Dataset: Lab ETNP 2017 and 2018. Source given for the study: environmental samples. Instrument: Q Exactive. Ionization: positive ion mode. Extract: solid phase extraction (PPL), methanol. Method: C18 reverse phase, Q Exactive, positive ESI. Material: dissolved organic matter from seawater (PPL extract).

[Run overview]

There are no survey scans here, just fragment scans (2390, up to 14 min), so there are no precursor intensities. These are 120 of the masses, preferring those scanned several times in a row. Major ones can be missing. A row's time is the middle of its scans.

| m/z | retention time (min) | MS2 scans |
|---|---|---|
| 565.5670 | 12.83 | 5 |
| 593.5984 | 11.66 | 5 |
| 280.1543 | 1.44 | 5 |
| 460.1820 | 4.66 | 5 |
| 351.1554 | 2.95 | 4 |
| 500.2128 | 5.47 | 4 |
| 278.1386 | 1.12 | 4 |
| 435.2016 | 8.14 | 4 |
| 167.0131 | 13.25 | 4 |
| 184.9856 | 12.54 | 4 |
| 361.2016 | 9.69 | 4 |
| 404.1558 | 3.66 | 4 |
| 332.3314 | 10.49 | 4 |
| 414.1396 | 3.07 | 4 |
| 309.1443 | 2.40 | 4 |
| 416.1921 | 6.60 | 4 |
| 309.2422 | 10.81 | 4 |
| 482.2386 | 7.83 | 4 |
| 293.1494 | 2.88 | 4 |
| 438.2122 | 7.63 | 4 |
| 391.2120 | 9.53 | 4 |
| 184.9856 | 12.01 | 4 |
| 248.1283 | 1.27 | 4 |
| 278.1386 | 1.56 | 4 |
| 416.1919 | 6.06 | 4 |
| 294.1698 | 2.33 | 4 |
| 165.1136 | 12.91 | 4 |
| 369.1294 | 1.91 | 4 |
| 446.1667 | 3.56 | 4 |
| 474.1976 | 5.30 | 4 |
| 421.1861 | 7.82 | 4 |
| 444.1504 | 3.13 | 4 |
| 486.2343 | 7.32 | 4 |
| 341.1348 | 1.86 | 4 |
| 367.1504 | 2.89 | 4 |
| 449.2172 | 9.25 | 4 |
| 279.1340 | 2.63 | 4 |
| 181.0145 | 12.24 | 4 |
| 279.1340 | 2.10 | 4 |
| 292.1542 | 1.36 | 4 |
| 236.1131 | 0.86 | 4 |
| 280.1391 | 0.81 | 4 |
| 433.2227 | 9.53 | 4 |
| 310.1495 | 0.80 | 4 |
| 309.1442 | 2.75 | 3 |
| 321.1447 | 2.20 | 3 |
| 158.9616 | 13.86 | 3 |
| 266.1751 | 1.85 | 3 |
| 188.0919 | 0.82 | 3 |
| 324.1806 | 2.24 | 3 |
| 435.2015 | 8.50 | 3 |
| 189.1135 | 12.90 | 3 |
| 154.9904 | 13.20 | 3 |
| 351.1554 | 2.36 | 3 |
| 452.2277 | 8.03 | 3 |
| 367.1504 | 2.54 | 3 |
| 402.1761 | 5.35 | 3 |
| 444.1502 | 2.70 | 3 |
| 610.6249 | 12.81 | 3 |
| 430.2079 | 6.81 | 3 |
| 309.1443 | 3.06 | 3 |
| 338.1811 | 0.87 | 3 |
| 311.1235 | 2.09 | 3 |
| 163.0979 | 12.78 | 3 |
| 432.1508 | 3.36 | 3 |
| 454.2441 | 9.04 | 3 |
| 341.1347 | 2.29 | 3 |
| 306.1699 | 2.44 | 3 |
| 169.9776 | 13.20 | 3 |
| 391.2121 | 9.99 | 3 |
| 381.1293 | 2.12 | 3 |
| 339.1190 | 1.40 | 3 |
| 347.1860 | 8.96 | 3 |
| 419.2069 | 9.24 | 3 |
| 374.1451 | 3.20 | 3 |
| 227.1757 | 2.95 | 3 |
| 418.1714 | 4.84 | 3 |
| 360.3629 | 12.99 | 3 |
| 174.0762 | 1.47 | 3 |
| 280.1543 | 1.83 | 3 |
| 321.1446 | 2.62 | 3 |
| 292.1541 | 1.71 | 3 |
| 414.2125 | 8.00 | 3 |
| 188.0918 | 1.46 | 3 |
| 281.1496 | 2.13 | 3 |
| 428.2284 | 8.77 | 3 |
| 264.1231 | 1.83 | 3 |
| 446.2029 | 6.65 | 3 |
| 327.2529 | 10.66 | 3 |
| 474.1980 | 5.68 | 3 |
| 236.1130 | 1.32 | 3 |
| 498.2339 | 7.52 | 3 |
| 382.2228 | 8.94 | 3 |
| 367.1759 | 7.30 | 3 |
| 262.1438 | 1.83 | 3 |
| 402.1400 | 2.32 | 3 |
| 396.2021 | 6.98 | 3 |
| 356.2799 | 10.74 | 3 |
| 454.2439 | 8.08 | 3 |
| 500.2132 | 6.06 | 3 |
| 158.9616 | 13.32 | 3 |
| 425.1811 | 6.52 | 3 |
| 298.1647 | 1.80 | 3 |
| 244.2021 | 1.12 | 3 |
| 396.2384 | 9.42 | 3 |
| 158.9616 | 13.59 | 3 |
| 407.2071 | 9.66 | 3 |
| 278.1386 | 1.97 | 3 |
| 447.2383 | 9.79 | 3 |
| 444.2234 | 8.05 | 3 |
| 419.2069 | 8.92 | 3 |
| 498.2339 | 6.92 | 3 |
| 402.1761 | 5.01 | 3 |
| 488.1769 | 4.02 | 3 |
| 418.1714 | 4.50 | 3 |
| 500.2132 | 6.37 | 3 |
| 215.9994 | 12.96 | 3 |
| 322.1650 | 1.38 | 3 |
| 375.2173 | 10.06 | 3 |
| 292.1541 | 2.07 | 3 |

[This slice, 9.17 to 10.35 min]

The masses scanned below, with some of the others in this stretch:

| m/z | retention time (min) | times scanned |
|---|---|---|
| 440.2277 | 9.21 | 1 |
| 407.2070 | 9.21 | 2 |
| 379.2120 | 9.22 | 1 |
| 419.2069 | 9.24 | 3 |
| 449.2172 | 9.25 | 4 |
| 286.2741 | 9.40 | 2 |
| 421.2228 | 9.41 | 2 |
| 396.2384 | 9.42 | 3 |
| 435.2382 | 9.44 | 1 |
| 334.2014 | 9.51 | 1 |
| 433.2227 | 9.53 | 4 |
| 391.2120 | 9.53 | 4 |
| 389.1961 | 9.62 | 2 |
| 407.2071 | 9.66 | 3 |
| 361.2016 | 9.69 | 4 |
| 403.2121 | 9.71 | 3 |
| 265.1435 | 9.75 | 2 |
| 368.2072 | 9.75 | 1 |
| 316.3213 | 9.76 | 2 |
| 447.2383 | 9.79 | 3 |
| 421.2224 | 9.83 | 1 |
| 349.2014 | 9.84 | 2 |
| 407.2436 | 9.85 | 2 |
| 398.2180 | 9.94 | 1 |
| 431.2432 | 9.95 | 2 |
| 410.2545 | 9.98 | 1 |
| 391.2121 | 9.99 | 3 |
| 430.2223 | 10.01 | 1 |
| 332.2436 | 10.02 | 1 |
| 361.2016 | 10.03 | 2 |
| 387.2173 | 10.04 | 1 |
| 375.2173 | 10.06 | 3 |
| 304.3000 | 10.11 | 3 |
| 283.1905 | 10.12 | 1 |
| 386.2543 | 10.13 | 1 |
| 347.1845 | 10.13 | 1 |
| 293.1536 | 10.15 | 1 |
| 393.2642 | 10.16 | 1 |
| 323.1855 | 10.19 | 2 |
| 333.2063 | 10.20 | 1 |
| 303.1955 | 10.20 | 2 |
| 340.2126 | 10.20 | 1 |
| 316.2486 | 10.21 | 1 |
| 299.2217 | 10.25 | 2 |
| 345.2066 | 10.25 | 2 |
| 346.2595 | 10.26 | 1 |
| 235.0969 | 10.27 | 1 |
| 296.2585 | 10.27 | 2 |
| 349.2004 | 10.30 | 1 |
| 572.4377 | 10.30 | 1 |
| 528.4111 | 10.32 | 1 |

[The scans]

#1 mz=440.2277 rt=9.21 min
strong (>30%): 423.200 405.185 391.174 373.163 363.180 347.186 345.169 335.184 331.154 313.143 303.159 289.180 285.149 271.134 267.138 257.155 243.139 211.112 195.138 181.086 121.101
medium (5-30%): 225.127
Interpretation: Ion C22H34NO8+, likely [M+NH4]+ of C22H30O8; structure open. Confidence 0.98.
Peaks: 121.101 C9H13+ | 181.086 C10H13O3+ | 195.138 C12H19O2+ | 211.112 C15H15O+ | 225.127 C16H17O+ | 243.139 C16H19O2+ | 257.155 C17H21O2+ | 289.180 C18H25O3+ | 303.159 C18H23O4+ | 313.143 C19H21O4+ | 331.154 C19H23O5+ | 335.184 C19H27O5+ | 345.169 C20H25O5+ | 347.186 C20H27O5+ (loss of C2H7NO3) | 363.180 C20H27O6+ (loss of C2H7NO2) | 373.163 C21H25O6+ | 391.174 C21H27O7+ | 423.200 C22H31O8+ (loss of NH3)

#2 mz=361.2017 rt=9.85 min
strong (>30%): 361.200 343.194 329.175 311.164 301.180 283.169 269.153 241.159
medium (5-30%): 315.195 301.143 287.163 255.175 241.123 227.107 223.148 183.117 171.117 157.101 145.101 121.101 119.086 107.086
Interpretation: The ion is C21H29O5+. Confidence 1.00.
Peaks: 107.086 C8H11+ | 119.086 C9H11+ | 121.101 C9H13+ | 145.101 C11H13+ | 157.101 C12H13+ | 171.117 C13H15+ | 183.117 C14H15+ | 223.148 C17H19+ | 227.107 C15H15O2+ | 241.123 C16H17O2+ | 241.159 C17H21O+ | 255.175 C18H23O+ | 269.153 C18H21O2+ (loss of C3H8O3) | 283.169 C19H23O2+ (loss of C2H6O3) | 287.163 C18H23O3+ (loss of C3H6O2) | 301.143 C18H21O4+ (loss of C3H8O) | 301.180 C19H25O3+ (loss of C2H4O2) | 311.164 C20H23O3+ | 315.195 C20H27O3+ (loss of CH2O2) | 329.175 C20H25O4+ (loss of CH4O) | 361.200 C21H29O5+ (precursor)

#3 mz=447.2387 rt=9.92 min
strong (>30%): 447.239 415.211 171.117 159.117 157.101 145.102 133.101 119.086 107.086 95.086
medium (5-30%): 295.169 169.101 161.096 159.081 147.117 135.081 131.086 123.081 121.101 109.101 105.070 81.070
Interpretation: The ion is C25H35O7+. Confidence 0.99.
Peaks: 81.070 C6H9+ | 95.086 C7H11+ | 105.070 C8H9+ | 107.086 C8H11+ | 109.101 C8H13+ | 119.086 C9H11+ | 121.101 C9H13+ | 123.081 C8H11O+ | 131.086 C10H11+ | 133.101 C10H13+ | 135.081 C9H11O+ | 145.102 C11H13+ | 147.117 C11H15+ | 157.101 C12H13+ | 159.081 C11H11O+ | 159.117 C12H15+ | 161.096 C11H13O+ | 169.101 C13H13+ | 171.117 C13H15+ | 295.169 C20H23O2+ | 415.211 C24H31O6+ (loss of CH4O) | 447.239 C25H35O7+ (precursor)
Chance of each structure for C25H34O7 [M+H]+: C=C1C2CCC3(C)C(C(C)=O)OC(=O)CC13OC1CC(=O)C(C)(C)C(CC(=O)OC)C12C (6%) | Atranone U, COC1(C)OC2C(C)=CCC3=C(C(C)C)C(O)C(=O)OC3(C)CCC(C)=C3OC(=O)C1C32 (6%) | other (88%)

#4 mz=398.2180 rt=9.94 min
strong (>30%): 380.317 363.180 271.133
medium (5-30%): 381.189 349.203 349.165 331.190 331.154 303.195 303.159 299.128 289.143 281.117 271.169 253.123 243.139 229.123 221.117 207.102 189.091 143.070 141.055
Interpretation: Ion C20H32NO7+, likely [M+NH4]+ of C20H28O7; structure open. Confidence 0.99.
Peaks: 141.055 C7H9O3+ | 143.070 C7H11O3+ | 189.091 C12H13O2+ | 207.102 C12H15O3+ | 221.117 C13H17O3+ | 253.123 C17H17O2+ | 271.133 C17H19O3+ | 271.169 C18H23O2+ | 281.117 C18H17O3+ | 289.143 C17H21O4+ | 299.128 C18H19O4+ | 303.159 C18H23O4+ | 303.195 C19H27O3+ (loss of CH5NO4) | 331.154 C19H23O5+ | 349.165 C19H25O6+ | 363.180 C20H27O6+ (loss of H2O + NH3)

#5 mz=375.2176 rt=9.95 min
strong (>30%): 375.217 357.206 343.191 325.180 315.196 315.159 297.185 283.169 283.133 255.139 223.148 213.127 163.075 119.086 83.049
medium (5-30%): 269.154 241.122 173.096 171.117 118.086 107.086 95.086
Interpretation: The ion is C22H31O5+. Confidence 1.00.
Peaks: 83.049 C5H7O+ | 95.086 C7H11+ | 107.086 C8H11+ | 119.086 C9H11+ | 163.075 C10H11O2+ | 171.117 C13H15+ | 173.096 C12H13O+ | 213.127 C15H17O+ | 223.148 C17H19+ | 241.122 C16H17O2+ | 255.139 C17H19O2+ | 269.154 C18H21O2+ | 283.169 C19H23O2+ (loss of C3H8O3) | 297.185 C20H25O2+ (loss of C2H6O3) | 315.159 C19H23O4+ (loss of C3H8O) | 315.196 C20H27O3+ (loss of C2H4O2) | 325.180 C21H25O3+ | 343.191 C21H27O4+ (loss of CH4O) | 357.206 C22H29O4+ (loss of H2O) | 375.217 C22H31O5+ (precursor)

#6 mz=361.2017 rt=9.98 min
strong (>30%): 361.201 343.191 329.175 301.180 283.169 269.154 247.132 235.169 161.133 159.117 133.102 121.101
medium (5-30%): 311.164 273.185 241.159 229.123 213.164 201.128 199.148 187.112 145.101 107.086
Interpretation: The ion is C21H29O5+. Confidence 1.00.
Peaks: 107.086 C8H11+ | 121.101 C9H13+ | 133.102 C10H13+ | 145.101 C11H13+ | 159.117 C12H15+ | 161.133 C12H17+ | 187.112 C13H15O+ | 199.148 C15H19+ | 201.128 C14H17O+ | 213.164 C16H21+ | 229.123 C15H17O2+ | 235.169 C15H23O2+ | 241.159 C17H21O+ | 247.132 C15H19O3+ | 269.154 C18H21O2+ (loss of C3H8O3) | 273.185 C18H25O2+ (loss of C3H4O3) | 283.169 C19H23O2+ (loss of C2H6O3) | 301.180 C19H25O3+ (loss of C2H4O2) | 311.164 C20H23O3+ | 329.175 C20H25O4+ (loss of CH4O) | 343.191 C21H27O4+ (loss of H2O) | 361.201 C21H29O5+ (precursor)

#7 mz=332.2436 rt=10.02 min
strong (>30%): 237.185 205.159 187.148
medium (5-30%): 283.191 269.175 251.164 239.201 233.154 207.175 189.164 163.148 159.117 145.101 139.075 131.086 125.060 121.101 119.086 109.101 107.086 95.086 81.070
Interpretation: Ion C17H34NO5+, likely [M+NH4]+ of C17H30O5; structure open. Confidence 0.99.
Peaks: 81.070 C6H9+ | 95.086 C7H11+ | 107.086 C8H11+ | 109.101 C8H13+ | 119.086 C9H11+ | 121.101 C9H13+ | 125.060 C7H9O2+ | 131.086 C10H11+ | 139.075 C8H11O2+ | 145.101 C11H13+ | 159.117 C12H15+ | 163.148 C12H19+ | 187.148 C14H19+ | 189.164 C14H21+ | 205.159 C14H21O+ | 207.175 C14H23O+ | 233.154 C15H21O2+ | 237.185 C15H25O2+ | 239.201 C15H27O2+ (loss of C2H7NO3) | 251.164 C15H23O3+ | 269.175 C15H25O4+ | 283.191 C16H27O4+

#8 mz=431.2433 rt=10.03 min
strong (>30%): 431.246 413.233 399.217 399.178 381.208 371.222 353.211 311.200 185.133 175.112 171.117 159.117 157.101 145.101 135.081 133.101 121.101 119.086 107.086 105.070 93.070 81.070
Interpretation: The ion is C25H35O6+. Confidence 0.99.
Peaks: 81.070 C6H9+ | 93.070 C7H9+ | 105.070 C8H9+ | 107.086 C8H11+ | 119.086 C9H11+ | 121.101 C9H13+ | 133.101 C10H13+ | 135.081 C9H11O+ | 145.101 C11H13+ | 157.101 C12H13+ | 159.117 C12H15+ | 171.117 C13H15+ | 175.112 C12H15O+ | 185.133 C14H17+ | 311.200 C21H27O2+ | 353.211 C23H29O3+ (loss of C2H6O3) | 371.222 C23H31O4+ (loss of C2H4O2) | 399.217 C24H31O5+ (loss of CH4O) | 413.233 C25H33O5+ (loss of H2O) | 431.246 C25H35O6+ (precursor)

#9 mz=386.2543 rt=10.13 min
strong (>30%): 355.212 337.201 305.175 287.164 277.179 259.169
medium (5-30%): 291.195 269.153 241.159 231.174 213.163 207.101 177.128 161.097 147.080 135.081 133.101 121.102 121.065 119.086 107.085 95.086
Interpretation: Ion C20H36NO6+, likely [M+NH4]+ of C20H32O6; structure open. Confidence 0.98.
Peaks: 95.086 C7H11+ | 107.085 C8H11+ | 119.086 C9H11+ | 121.065 C8H9O+ | 121.102 C9H13+ | 133.101 C10H13+ | 135.081 C9H11O+ | 147.080 C10H11O+ | 161.097 C11H13O+ | 177.128 C12H17O+ | 207.101 C12H15O3+ | 241.159 C17H21O+ | 259.169 C17H23O2+ | 269.153 C18H21O2+ | 277.179 C17H25O3+ | 287.164 C18H23O3+ | 291.195 C18H27O3+ | 305.175 C18H25O4+ | 337.201 C19H29O5+ | 355.212 C19H31O6+ (loss of CH5N)

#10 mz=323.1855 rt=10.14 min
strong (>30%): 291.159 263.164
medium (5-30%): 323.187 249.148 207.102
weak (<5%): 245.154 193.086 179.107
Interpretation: Ion C18H27O5+, likely [M+H]+ of C18H26O5; structure open. Confidence 0.96.
Peaks: 179.107 C11H15O2+ | 193.086 C11H13O3+ | 207.102 C12H15O3+ | 245.154 C16H21O2+ (loss of C2H6O3) | 249.148 C15H21O3+ (loss of C3H6O2) | 263.164 C16H23O3+ (loss of C2H4O2) | 291.159 C17H23O4+ (loss of CH4O) | 323.187 C18H27O5+ (precursor)

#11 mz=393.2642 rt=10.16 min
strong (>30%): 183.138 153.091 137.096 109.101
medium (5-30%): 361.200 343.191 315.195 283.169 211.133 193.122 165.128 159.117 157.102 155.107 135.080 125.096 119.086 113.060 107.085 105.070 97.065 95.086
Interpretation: The ion is C23H37O5+. Confidence 0.99.
Peaks: 95.086 C7H11+ | 97.065 C6H9O+ | 105.070 C8H9+ | 107.085 C8H11+ | 109.101 C8H13+ | 113.060 C6H9O2+ | 119.086 C9H11+ | 125.096 C8H13O+ | 135.080 C9H11O+ | 137.096 C9H13O+ | 153.091 C9H13O2+ | 155.107 C9H15O2+ | 157.102 C12H13+ | 159.117 C12H15+ | 165.128 C11H17O+ | 183.138 C11H19O2+ | 193.122 C12H17O2+ | 211.133 C12H19O3+ | 315.195 C20H27O3+

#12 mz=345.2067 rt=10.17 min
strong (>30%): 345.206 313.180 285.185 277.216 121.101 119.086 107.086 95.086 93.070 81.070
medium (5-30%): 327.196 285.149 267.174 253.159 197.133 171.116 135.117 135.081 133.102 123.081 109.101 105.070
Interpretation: The ion is C21H29O4+. Confidence 1.00.
Peaks: 81.070 C6H9+ | 93.070 C7H9+ | 95.086 C7H11+ | 105.070 C8H9+ | 107.086 C8H11+ | 109.101 C8H13+ | 119.086 C9H11+ | 121.101 C9H13+ | 123.081 C8H11O+ | 133.102 C10H13+ | 135.081 C9H11O+ | 135.117 C10H15+ | 171.116 C13H15+ | 197.133 C15H17+ | 253.159 C18H21O+ (loss of C3H8O3) | 267.174 C19H23O+ (loss of C2H6O3) | 285.149 C18H21O3+ (loss of C3H8O) | 285.185 C19H25O2+ (loss of C2H4O2) | 313.180 C20H25O3+ (loss of CH4O) | 327.196 C21H27O3+ (loss of H2O) | 345.206 C21H29O4+ (precursor)

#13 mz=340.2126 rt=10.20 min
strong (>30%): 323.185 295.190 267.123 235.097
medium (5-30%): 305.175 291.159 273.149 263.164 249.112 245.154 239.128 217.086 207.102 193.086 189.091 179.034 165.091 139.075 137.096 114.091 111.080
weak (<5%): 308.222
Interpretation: Appears at about the same time as scan 10, and together they fit one molecule, C18H26O5, as [M+H]+ there and [M+NH4]+ here. That would make the ion C18H30NO5+.
Peaks: 111.080 C7H11O+ | 137.096 C9H13O+ | 139.075 C8H11O2+ | 165.091 C10H13O2+ | 179.034 C9H7O4+ | 193.086 C11H13O3+ | 207.102 C12H15O3+ | 239.128 C13H19O4+ | 245.154 C16H21O2+ | 263.164 C16H23O3+ (loss of C2H7NO2) | 267.123 C14H19O5+ (loss of C4H11N) | 273.149 C17H21O3+ | 291.159 C17H23O4+ | 295.190 C17H27O4+ (loss of CH3NO) | 305.175 C18H25O4+ (loss of H2O + NH3) | 323.185 C18H27O5+ (loss of NH3)

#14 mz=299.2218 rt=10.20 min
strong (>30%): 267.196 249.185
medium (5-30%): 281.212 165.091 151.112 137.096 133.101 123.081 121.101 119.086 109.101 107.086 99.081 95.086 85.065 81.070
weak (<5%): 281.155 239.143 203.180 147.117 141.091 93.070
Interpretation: Ion C17H31O4+, likely [M+H]+ of C17H30O4; structure open. Confidence 0.97.
Peaks: 81.070 C6H9+ | 85.065 C5H9O+ | 93.070 C7H9+ | 95.086 C7H11+ | 99.081 C6H11O+ | 107.086 C8H11+ | 109.101 C8H13+ | 119.086 C9H11+ | 121.101 C9H13+ | 123.081 C8H11O+ | 133.101 C10H13+ | 137.096 C9H13O+ | 141.091 C8H13O2+ | 147.117 C11H15+ | 151.112 C10H15O+ | 203.180 C15H23+ | 249.185 C16H25O2+ | 267.196 C16H27O3+ (loss of CH4O) | 281.212 C17H29O3+ (loss of H2O)

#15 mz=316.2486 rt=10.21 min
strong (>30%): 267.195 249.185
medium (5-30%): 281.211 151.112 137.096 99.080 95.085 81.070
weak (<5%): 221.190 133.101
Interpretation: Appears at about the same time as scan 14, and the two masses fit one molecule, C17H30O4, as [M+H]+ there and [M+NH4]+ here. The ion is then C17H34NO4+.
Peaks: 81.070 C6H9+ | 95.085 C7H11+ | 99.080 C6H11O+ | 133.101 C10H13+ | 137.096 C9H13O+ | 151.112 C10H15O+ | 221.190 C15H25O+ | 249.185 C16H25O2+ | 267.195 C16H27O3+ | 281.211 C17H29O3+ (loss of H2O + NH3)

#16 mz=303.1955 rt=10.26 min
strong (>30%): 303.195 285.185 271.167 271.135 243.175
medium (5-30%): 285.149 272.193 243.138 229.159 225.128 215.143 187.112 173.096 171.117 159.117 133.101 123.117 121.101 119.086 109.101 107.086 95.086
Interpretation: The ion is C19H27O3+. Confidence 1.00.
Peaks: 95.086 C7H11+ | 107.086 C8H11+ | 109.101 C8H13+ | 119.086 C9H11+ | 121.101 C9H13+ | 123.117 C9H15+ | 133.101 C10H13+ | 159.117 C12H15+ | 171.117 C13H15+ | 173.096 C12H13O+ | 187.112 C13H15O+ | 215.143 C15H19O+ (loss of C4H8O2) | 225.128 C16H17O+ | 229.159 C16H21O+ (loss of C3H6O2) | 243.138 C16H19O2+ (loss of C3H8O) | 243.175 C17H23O+ (loss of C2H4O2) | 285.185 C19H25O2+ (loss of H2O) | 303.195 C19H27O3+ (precursor)
Chance of each structure for C19H26O3 [M+H]+: formestane, CC12CCC3C(CCC4=C(O)C(=O)CCC43C)C1CCC2=O (12%) | other (88%)

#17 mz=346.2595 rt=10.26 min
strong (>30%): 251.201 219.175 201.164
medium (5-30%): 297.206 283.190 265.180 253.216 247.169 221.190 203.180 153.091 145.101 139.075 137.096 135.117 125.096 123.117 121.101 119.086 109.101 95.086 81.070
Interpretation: The ion is C18H36NO5+. Confidence 1.00.
Peaks: 81.070 C6H9+ | 95.086 C7H11+ | 109.101 C8H13+ | 119.086 C9H11+ | 121.101 C9H13+ | 123.117 C9H15+ | 125.096 C8H13O+ | 135.117 C10H15+ | 137.096 C9H13O+ | 139.075 C8H11O2+ | 145.101 C11H13+ | 153.091 C9H13O2+ | 201.164 C15H21+ | 203.180 C15H23+ | 219.175 C15H23O+ | 221.190 C15H25O+ | 247.169 C16H23O2+ | 251.201 C16H27O2+ | 253.216 C16H29O2+ (loss of C2H7NO3) | 265.180 C16H25O3+ | 283.190 C16H27O4+ | 297.206 C17H29O4+

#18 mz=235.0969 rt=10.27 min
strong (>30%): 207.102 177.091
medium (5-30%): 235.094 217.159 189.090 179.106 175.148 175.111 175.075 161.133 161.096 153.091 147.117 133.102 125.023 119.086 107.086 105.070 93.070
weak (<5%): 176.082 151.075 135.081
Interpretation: The ion is C13H15O4+. Confidence 1.00.
Peaks: 93.070 C7H9+ | 105.070 C8H9+ | 107.086 C8H11+ | 119.086 C9H11+ | 125.023 C6H5O3+ | 133.102 C10H13+ | 135.081 C9H11O+ | 147.117 C11H15+ (loss of C2O4) | 151.075 C9H11O2+ (loss of C4H4O2) | 153.091 C9H13O2+ (loss of C4H2O2) | 161.096 C11H13O+ (loss of C2H2O3) | 175.075 C11H11O2+ (loss of C2H4O2) | 177.091 C11H13O2+ (loss of C2H2O2) | 179.106 C11H15O2+ (loss of C2O2) | 189.090 C12H13O2+ (loss of CH2O2) | 207.102 C12H15O3+ (loss of CO) | 235.094 C13H15O4+ (precursor)

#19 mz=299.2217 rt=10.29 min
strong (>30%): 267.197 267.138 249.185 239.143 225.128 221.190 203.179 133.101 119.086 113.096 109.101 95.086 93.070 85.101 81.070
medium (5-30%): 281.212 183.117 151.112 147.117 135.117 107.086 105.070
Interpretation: Ion C17H31O4+, likely [M+H]+ of C17H30O4; structure open. Confidence 0.93.
Peaks: 81.070 C6H9+ | 85.101 C6H13+ | 93.070 C7H9+ | 95.086 C7H11+ | 105.070 C8H9+ | 107.086 C8H11+ | 109.101 C8H13+ | 113.096 C7H13O+ | 119.086 C9H11+ | 133.101 C10H13+ | 135.117 C10H15+ | 147.117 C11H15+ | 151.112 C10H15O+ | 183.117 C14H15+ | 203.179 C15H23+ | 221.190 C15H25O+ (loss of C2H6O3) | 249.185 C16H25O2+ | 267.197 C16H27O3+ (loss of CH4O) | 281.212 C17H29O3+ (loss of H2O)

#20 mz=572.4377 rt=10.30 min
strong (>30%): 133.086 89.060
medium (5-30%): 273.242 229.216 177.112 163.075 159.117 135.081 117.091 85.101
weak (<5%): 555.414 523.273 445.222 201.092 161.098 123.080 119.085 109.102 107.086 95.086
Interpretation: Ion C28H62NO10+, likely [M+NH4]+ of C28H58O10; structure open. Confidence 0.92.
Peaks: 85.101 C6H13+ | 89.060 C4H9O2+ | 95.086 C7H11+ | 107.086 C8H11+ | 109.102 C8H13+ | 117.091 C6H13O2+ | 119.085 C9H11+ | 123.080 C8H11O+ | 133.086 C6H13O3+ | 135.081 C9H11O+ | 159.117 C12H15+ | 163.075 C10H11O2+ | 177.112 C8H17O4+ | 201.092 C13H13O2+ | 229.216 C14H29O2+ | 273.242 C16H33O3+
Chance of each structure for C28H58O10 [M+NH4]+: CCCCCCCCCCOCCOCCOCCOCCOCCOCCOCCOCCOCCO (46%) | CC(C)CCCCCCCOCCOCCOCCOCCOCCOCCOCCOCCOCCO (5%) | other (49%)

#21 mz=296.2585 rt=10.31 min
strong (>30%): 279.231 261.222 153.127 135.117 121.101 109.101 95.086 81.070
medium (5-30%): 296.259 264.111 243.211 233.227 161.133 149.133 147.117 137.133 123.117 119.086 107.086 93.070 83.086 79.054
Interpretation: The ion is C18H34NO2+. Confidence 1.00.
Peaks: 79.054 C6H7+ | 81.070 C6H9+ | 83.086 C6H11+ | 93.070 C7H9+ | 95.086 C7H11+ | 107.086 C8H11+ | 109.101 C8H13+ | 119.086 C9H11+ | 121.101 C9H13+ | 123.117 C9H15+ | 135.117 C10H15+ | 137.133 C10H17+ | 147.117 C11H15+ | 149.133 C11H17+ | 153.127 C10H17O+ | 161.133 C12H17+ | 233.227 C17H29+ (loss of CH5NO2) | 243.211 C18H27+ (loss of 2 H2O + NH3) | 261.222 C18H29O+ (loss of H2O + NH3) | 279.231 C18H31O2+ (loss of NH3) | 296.259 C18H34NO2+ (precursor)

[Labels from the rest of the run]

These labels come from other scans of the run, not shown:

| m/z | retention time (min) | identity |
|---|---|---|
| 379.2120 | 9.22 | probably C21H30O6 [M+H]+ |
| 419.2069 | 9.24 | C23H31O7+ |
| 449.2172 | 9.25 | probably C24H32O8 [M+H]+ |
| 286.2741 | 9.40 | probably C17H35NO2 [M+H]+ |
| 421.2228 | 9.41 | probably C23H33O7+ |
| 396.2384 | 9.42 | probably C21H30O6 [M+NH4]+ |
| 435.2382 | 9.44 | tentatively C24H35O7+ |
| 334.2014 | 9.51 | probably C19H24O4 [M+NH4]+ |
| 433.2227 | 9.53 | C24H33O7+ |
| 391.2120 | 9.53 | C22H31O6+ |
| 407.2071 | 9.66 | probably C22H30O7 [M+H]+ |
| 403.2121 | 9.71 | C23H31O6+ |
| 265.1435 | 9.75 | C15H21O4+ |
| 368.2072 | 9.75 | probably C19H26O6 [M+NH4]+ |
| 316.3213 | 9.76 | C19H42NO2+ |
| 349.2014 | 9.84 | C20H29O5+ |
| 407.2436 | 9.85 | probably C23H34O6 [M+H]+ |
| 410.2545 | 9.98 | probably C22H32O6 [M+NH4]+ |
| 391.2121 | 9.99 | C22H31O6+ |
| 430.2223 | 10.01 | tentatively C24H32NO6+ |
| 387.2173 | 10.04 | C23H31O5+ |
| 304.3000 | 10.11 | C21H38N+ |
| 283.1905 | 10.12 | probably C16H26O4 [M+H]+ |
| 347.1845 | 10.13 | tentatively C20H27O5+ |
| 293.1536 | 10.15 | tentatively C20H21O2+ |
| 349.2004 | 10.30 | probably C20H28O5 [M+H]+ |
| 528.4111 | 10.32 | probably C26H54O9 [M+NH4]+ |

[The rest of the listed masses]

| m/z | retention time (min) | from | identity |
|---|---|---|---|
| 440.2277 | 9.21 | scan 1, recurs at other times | probably C22H30O8 [M+NH4]+ (perhaps background, or a peak's tail) |
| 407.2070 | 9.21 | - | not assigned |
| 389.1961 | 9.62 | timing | probably [M+H-H2O]+ of the molecule that gives 407.2071 (C22H30O7) |
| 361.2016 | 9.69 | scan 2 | C21H29O5+ |
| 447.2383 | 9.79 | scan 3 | C25H35O7+ |
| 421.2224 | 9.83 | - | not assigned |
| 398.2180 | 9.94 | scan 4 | probably C20H28O7 [M+NH4]+ |
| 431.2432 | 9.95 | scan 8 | C25H35O6+ |
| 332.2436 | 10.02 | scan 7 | probably C17H30O5 [M+NH4]+ |
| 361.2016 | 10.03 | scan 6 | C21H29O5+ |
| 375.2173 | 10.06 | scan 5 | C22H31O5+ |
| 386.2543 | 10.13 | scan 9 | probably C20H32O6 [M+NH4]+ |
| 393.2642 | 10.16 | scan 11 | C23H37O5+ |
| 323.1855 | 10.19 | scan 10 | probably C18H26O5 [M+H]+ |
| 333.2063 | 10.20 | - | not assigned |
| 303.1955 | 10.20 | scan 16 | C19H27O3+ |
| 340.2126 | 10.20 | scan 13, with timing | probably [M+NH4]+ of the molecule that gives 323.1855 (C18H26O5) |
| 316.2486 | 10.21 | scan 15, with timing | probably [M+NH4]+ of the molecule that gives 299.2217 (C17H30O4) |
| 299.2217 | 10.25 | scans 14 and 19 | probably C17H30O4 [M+H]+ |
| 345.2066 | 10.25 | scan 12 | C21H29O4+ |
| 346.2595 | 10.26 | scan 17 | C18H36NO5+ |
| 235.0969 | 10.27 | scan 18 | C13H15O4+ |
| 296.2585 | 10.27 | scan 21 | C18H34NO2+ |
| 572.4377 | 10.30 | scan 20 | probably C28H58O10 [M+NH4]+ |

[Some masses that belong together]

- At 9.66 min, 2 masses probably come from one molecule, C22H30O7: 407.2071 [M+H]+ and 389.1961 [M+H-H2O]+.
- At 10.19 min, 2 masses probably come from one molecule, C18H26O5: 323.1855 [M+H]+ and 340.2126 [M+NH4]+.
- At 10.25 min, 2 masses probably come from one molecule, C17H30O4: 299.2217 [M+H]+ and 316.2486 [M+NH4]+.